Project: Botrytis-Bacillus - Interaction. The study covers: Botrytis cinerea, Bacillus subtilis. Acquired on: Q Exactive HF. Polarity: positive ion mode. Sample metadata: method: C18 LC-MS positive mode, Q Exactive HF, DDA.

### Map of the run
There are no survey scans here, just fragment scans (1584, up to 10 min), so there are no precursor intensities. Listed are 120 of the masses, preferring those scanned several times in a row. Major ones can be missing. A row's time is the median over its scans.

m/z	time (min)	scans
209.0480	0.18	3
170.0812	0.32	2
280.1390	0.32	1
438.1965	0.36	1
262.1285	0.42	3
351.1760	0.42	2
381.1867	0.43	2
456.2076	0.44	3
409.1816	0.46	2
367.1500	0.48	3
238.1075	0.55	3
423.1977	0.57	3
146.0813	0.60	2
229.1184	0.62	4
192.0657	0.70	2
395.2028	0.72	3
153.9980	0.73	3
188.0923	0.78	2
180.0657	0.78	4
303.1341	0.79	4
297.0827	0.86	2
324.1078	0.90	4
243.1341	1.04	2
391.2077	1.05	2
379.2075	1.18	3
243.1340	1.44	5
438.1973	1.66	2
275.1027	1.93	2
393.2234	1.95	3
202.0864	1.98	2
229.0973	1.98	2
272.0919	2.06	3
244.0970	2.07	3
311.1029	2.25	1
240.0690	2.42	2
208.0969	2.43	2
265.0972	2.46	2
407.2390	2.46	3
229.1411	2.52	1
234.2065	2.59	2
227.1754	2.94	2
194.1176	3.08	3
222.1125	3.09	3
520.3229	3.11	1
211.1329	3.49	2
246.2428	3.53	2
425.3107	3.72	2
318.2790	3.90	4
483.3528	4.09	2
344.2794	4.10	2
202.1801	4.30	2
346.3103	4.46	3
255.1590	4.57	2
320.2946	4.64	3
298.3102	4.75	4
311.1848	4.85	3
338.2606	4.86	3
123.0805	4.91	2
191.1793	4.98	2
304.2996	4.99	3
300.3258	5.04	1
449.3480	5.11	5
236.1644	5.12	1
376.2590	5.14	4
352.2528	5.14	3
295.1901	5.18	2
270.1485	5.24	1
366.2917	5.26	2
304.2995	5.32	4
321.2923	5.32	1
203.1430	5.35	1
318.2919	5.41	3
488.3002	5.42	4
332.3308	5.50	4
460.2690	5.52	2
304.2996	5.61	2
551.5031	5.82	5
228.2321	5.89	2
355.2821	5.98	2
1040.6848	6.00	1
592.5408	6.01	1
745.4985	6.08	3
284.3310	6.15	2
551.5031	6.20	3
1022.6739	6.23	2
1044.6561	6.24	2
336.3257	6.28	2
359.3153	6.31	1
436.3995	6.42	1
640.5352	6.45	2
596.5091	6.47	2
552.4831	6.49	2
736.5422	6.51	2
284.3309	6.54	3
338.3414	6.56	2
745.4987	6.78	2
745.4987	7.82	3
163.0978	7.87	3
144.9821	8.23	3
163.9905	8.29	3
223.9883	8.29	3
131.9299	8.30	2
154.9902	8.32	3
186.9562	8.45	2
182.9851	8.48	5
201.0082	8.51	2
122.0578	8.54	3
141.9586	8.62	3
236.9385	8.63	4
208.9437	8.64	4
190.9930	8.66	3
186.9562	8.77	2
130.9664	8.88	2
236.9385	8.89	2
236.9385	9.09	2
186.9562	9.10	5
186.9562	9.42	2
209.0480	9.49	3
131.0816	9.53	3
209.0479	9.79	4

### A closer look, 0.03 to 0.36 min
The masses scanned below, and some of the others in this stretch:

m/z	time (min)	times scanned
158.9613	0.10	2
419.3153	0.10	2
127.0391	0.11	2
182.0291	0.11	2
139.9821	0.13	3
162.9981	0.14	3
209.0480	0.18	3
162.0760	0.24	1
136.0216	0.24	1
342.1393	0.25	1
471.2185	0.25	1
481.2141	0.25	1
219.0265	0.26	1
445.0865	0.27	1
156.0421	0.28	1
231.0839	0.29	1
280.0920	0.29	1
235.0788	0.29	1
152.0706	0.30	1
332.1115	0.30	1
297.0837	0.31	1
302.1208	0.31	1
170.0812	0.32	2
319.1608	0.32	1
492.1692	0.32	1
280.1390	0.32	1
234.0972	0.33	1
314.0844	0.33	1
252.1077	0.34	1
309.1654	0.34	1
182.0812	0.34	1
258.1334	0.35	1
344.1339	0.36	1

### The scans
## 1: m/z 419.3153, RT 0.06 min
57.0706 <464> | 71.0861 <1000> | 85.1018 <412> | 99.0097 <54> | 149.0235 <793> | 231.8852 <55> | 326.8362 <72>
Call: Likely formula C26H42O4 ([M+H]+, ion C26H43O4+). Estimated probability 0.97. Likely class: Benzene and substituted derivatives.
Annotated peaks: 57.0706: C4H9+ | 71.0861: C5H11+ | 85.1018: C6H13+ | 149.0235: C8H5O3+

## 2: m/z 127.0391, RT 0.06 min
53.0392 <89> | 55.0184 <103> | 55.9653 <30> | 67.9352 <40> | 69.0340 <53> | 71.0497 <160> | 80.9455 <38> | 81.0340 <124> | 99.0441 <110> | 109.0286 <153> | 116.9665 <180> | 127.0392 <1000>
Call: The ion is C6H7O3+. Estimated probability 1.00.
Annotated peaks: 53.0392: C4H5+ (loss of C2H2O3) | 55.0184: C3H3O+ (loss of C3H4O2) | 69.0340: C4H5O+ (loss of C2H2O2) | 71.0497: C4H7O+ (loss of C2O2) | 81.0340: C5H5O+ (loss of CH2O2) | 99.0441: C5H7O2+ (loss of CO) | 109.0286: C6H5O2+ (loss of H2O) | 127.0392: C6H7O3+ (precursor)

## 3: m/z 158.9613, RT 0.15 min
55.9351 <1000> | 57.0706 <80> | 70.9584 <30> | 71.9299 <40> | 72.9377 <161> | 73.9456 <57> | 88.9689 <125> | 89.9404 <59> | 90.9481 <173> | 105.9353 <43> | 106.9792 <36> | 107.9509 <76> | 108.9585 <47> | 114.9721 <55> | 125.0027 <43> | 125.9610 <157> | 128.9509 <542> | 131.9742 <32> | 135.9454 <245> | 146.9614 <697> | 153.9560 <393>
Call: Likely salt cluster ion. Estimated probability 0.80.

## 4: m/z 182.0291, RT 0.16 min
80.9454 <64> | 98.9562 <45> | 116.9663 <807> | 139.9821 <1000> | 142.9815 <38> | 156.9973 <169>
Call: Likely inorganic or metal-containing ion. Estimated probability 0.80.

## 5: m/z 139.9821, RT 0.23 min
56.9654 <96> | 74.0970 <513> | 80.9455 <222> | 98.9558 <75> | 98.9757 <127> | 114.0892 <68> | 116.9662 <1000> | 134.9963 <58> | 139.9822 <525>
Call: Likely inorganic or metal-containing ion. Estimated probability 0.80.

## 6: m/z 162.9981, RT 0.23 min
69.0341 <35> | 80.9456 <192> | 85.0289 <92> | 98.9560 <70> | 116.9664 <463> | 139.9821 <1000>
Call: Likely inorganic or metal-containing ion. This scan alone may not settle the call. Estimated probability 0.78.

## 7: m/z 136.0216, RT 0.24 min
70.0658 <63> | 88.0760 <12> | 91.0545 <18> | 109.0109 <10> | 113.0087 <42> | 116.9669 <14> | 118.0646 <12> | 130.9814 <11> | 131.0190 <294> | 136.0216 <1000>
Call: Best ion formula, uncertain: C7H6NS+. This scan alone may not settle the call.

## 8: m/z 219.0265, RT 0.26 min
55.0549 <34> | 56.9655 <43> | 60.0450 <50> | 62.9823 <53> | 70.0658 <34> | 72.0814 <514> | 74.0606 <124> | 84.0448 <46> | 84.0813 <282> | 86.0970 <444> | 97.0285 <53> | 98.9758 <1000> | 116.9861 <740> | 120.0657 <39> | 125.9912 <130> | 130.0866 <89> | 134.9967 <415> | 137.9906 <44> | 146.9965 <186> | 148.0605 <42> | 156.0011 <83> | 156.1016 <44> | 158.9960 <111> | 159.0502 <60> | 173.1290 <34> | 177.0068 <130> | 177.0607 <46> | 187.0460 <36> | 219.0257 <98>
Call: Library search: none. No confident formula. By mass alone: 97.0285 C5H5O2+, 74.0606 C3H8NO+.

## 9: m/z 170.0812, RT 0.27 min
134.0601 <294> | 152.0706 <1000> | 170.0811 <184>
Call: Likely pyridoxine, Cc1ncc(CO)c(CO)c1O or a close isomer (C8H11NO3, [M+H]+). Estimated probability 0.85. Likely class: Pyridines and derivatives.
Annotated peaks: 134.0601: C8H8NO+ (loss of 2 H2O) | 152.0706: C8H10NO2+ (loss of H2O) | 170.0811: C8H12NO3+ (precursor)
Possible structures for C8H11NO3 [M+H]+ (probability): pyridoxine, Cc1ncc(CO)c(CO)c1O (0.46) | something else (0.54)

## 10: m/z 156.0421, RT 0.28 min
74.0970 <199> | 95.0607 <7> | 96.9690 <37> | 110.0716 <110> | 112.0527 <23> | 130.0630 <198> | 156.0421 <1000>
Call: Best ion formula, uncertain: C8H7NNaO+. Another ion of the same compound would help confirm this.

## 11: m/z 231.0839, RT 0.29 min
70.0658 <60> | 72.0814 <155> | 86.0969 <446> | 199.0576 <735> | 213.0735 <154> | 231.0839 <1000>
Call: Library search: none. No confident formula. Neutral losses: H2O to 213.0735, CH4O to 199.0576. By mass alone: 72.0814 C4H10N+.

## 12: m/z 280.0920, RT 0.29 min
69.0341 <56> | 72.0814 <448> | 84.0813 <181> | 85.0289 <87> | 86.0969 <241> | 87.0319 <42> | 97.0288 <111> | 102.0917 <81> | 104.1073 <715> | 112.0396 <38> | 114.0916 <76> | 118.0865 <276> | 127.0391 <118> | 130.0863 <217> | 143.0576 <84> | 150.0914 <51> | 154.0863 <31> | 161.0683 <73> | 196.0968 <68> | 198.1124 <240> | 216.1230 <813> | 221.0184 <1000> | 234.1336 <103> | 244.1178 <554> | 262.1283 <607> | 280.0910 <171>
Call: [M+Na]+ of C8H20NO6P; best candidate, uncertain: Glycero-3-phosphocholine, C[N+](C)(C)CCOP(=O)([O-])OCC(O)CO. Estimated probability 0.58.
Annotated peaks: 69.0341: C4H5O+ | 72.0814: C4H10N+ | 84.0813: C5H10N+ | 85.0289: C4H5O2+ | 86.0969: C5H12N+ (loss of C3H8NaO6P) | 97.0288: C5H5O2+ | 102.0917: C5H12NO+ (loss of C3H8NaO5P) | 104.1073: C5H14NO+ (loss of C3H6NaO5P) | 114.0916: C6H12NO+ | 118.0865: C5H12NO2+ (loss of C3H8NaO4P) | 127.0391: C6H7O3+ | 130.0863: C6H12NO2+ | 221.0184: C5H11NaO6P+ (loss of C3H9N) | 280.0910: C8H20NNaO6P+ (precursor)
Possible structures for C8H20NO6P [M+Na]+ (probability): Glycero-3-phosphocholine, C[N+](C)(C)CCOP(=O)([O-])OCC(O)CO (0.58) | beta-glycerylphosphocholine, C[N+](C)(C)CCOP(=O)([O-])OC(CO)CO (0.05) | something else (0.37)

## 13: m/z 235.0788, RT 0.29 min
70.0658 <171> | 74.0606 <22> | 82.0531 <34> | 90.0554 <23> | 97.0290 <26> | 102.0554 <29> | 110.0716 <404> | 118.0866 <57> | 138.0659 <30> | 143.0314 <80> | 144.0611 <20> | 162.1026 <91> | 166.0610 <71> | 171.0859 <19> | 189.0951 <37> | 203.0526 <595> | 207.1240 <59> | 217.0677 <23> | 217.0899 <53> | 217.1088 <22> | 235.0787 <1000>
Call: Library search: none. No confident formula. Neutral losses: CH4O to 203.0526. By mass alone: 166.0610 C7H8N3O2+, 162.1026 C9H12N3+, 110.0716 C5H8N3+, 70.0658 C4H8N+.

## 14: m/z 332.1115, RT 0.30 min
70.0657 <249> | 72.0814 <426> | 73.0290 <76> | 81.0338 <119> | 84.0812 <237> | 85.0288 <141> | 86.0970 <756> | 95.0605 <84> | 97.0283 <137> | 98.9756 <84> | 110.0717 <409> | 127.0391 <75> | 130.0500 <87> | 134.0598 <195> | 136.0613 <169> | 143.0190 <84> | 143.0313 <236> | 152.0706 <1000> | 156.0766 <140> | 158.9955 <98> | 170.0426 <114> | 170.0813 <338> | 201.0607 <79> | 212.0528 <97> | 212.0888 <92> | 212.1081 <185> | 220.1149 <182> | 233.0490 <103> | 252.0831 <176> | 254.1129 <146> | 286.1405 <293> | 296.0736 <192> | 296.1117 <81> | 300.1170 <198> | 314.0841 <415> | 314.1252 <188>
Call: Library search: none. No confident formula. By mass alone: 170.0813 C8H12NO3+, 156.0766 C6H10N3O2+, 152.0706 C8H10NO2+, 130.0500 C5H8NO3+, 127.0391 C6H7O3+, 110.0717 C5H8N3+, 97.0283 C5H5O2+, 95.0605 C5H7N2+, 86.0970 C5H12N+, 85.0288 C4H5O2+, 84.0812 C5H10N+, 81.0338 C5H5O+, 73.0290 C3H5O2+, 72.0814 C4H10N+, 70.0657 C4H8N+.

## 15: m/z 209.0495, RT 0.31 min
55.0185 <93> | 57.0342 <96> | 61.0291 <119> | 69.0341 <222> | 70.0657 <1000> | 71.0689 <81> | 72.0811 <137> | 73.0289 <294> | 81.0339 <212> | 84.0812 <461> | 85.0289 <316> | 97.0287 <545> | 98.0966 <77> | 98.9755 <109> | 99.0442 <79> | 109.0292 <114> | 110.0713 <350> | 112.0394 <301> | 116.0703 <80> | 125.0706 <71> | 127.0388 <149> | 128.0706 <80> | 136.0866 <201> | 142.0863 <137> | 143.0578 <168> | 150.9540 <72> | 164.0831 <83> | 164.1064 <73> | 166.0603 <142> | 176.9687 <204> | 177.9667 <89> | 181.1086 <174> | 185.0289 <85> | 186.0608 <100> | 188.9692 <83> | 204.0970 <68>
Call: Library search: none. No confident formula. By mass alone: 110.0713 C5H8N3+, 99.0442 C5H7O2+, 85.0289 C4H5O2+, 81.0339 C5H5O+, 73.0289 C3H5O2+, 70.0657 C4H8N+, 69.0341 C4H5O+, 61.0291 C2H5O2+, 57.0342 C3H5O+, 55.0185 C3H3O+.

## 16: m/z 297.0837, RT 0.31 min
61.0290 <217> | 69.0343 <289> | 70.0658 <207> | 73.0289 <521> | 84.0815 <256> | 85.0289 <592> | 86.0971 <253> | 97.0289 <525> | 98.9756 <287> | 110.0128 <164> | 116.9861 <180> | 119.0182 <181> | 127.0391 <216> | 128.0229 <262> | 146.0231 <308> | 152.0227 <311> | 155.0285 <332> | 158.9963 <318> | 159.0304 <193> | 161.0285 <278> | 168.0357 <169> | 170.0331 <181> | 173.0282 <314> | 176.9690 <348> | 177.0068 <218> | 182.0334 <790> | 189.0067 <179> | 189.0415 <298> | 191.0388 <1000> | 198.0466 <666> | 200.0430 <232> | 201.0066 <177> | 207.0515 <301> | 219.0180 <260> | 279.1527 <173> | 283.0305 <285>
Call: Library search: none. No confident formula. By mass alone: 127.0391 C6H7O3+, 97.0289 C5H5O2+, 86.0971 C5H12N+, 85.0289 C4H5O2+, 84.0815 C5H10N+, 73.0289 C3H5O2+, 70.0658 C4H8N+, 61.0290 C2H5O2+.

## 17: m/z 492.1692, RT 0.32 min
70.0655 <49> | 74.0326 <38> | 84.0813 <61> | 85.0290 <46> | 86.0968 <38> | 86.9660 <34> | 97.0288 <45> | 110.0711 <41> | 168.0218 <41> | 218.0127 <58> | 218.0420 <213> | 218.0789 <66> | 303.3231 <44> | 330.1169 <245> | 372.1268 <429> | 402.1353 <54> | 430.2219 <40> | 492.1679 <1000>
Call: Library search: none. Formula candidates: C24H32NO6P2+, score 0.17. Neutral losses: C6H10O5 to 330.1169. By mass alone: 110.0711 C5H8N3+, 97.0288 C5H5O2+, 86.0968 C5H12N+, 85.0290 C4H5O2+, 84.0813 C5H10N+, 70.0655 C4H8N+.

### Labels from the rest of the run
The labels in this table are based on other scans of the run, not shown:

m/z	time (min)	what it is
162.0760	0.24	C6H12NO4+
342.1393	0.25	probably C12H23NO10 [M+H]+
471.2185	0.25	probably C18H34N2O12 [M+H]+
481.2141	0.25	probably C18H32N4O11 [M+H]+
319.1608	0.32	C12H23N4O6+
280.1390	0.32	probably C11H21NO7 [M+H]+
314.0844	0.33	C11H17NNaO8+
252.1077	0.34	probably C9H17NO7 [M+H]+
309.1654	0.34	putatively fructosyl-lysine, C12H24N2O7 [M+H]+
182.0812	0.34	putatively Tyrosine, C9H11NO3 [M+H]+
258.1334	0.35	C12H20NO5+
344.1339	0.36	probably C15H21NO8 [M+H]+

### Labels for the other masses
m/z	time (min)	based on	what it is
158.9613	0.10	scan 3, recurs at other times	probably a salt cluster ion (perhaps background, or a peak's tail)
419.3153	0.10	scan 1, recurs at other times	probably C26H42O4 [M+H]+ (perhaps background, or a peak's tail)
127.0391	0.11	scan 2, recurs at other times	C6H7O3+ (perhaps background, or a peak's tail)
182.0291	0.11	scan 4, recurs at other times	probably an inorganic or metal-containing ion (perhaps background, or a peak's tail)
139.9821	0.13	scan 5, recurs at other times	probably an inorganic or metal-containing ion (perhaps background, or a peak's tail)
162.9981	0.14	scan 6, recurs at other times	probably an inorganic or metal-containing ion (perhaps background, or a peak's tail)
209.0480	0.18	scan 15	unknown
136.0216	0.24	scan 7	tentatively C7H6NS+
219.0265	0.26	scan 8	unknown
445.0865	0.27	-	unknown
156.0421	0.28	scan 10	tentatively C8H7NNaO+
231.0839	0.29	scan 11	unknown
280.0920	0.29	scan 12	tentatively Glycero-3-phosphocholine, C8H20NO6P [M+Na]+
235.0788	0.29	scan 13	unknown
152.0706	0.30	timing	probably [M+H-H2O]+ of the molecule that gives 170.0812 (likely pyridoxine or an isomer)
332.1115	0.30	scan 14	unknown
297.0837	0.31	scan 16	unknown
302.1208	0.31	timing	probably [M+Na]+ of the molecule that gives 280.1390 (C11H21NO7)
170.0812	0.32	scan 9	likely pyridoxine or an isomer, C8H11NO3 [M+H]+
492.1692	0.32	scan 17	unknown
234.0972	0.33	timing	probably [M+H-H2O]+ of the molecule that gives 252.1077 (C9H17NO7)

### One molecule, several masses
- At 0.32 min, 2 masses probably come from one molecule, likely pyridoxine or an isomer (C8H11NO3): 170.0812 [M+H]+ and 152.0706 [M+H-H2O]+.
- At 0.32 min, 2 masses probably come from one molecule, C11H21NO7: 280.1390 [M+H]+ and 302.1208 [M+Na]+.
- At 0.34 min, 2 masses probably come from one molecule, C9H17NO7: 252.1077 [M+H]+ and 234.0972 [M+H-H2O]+.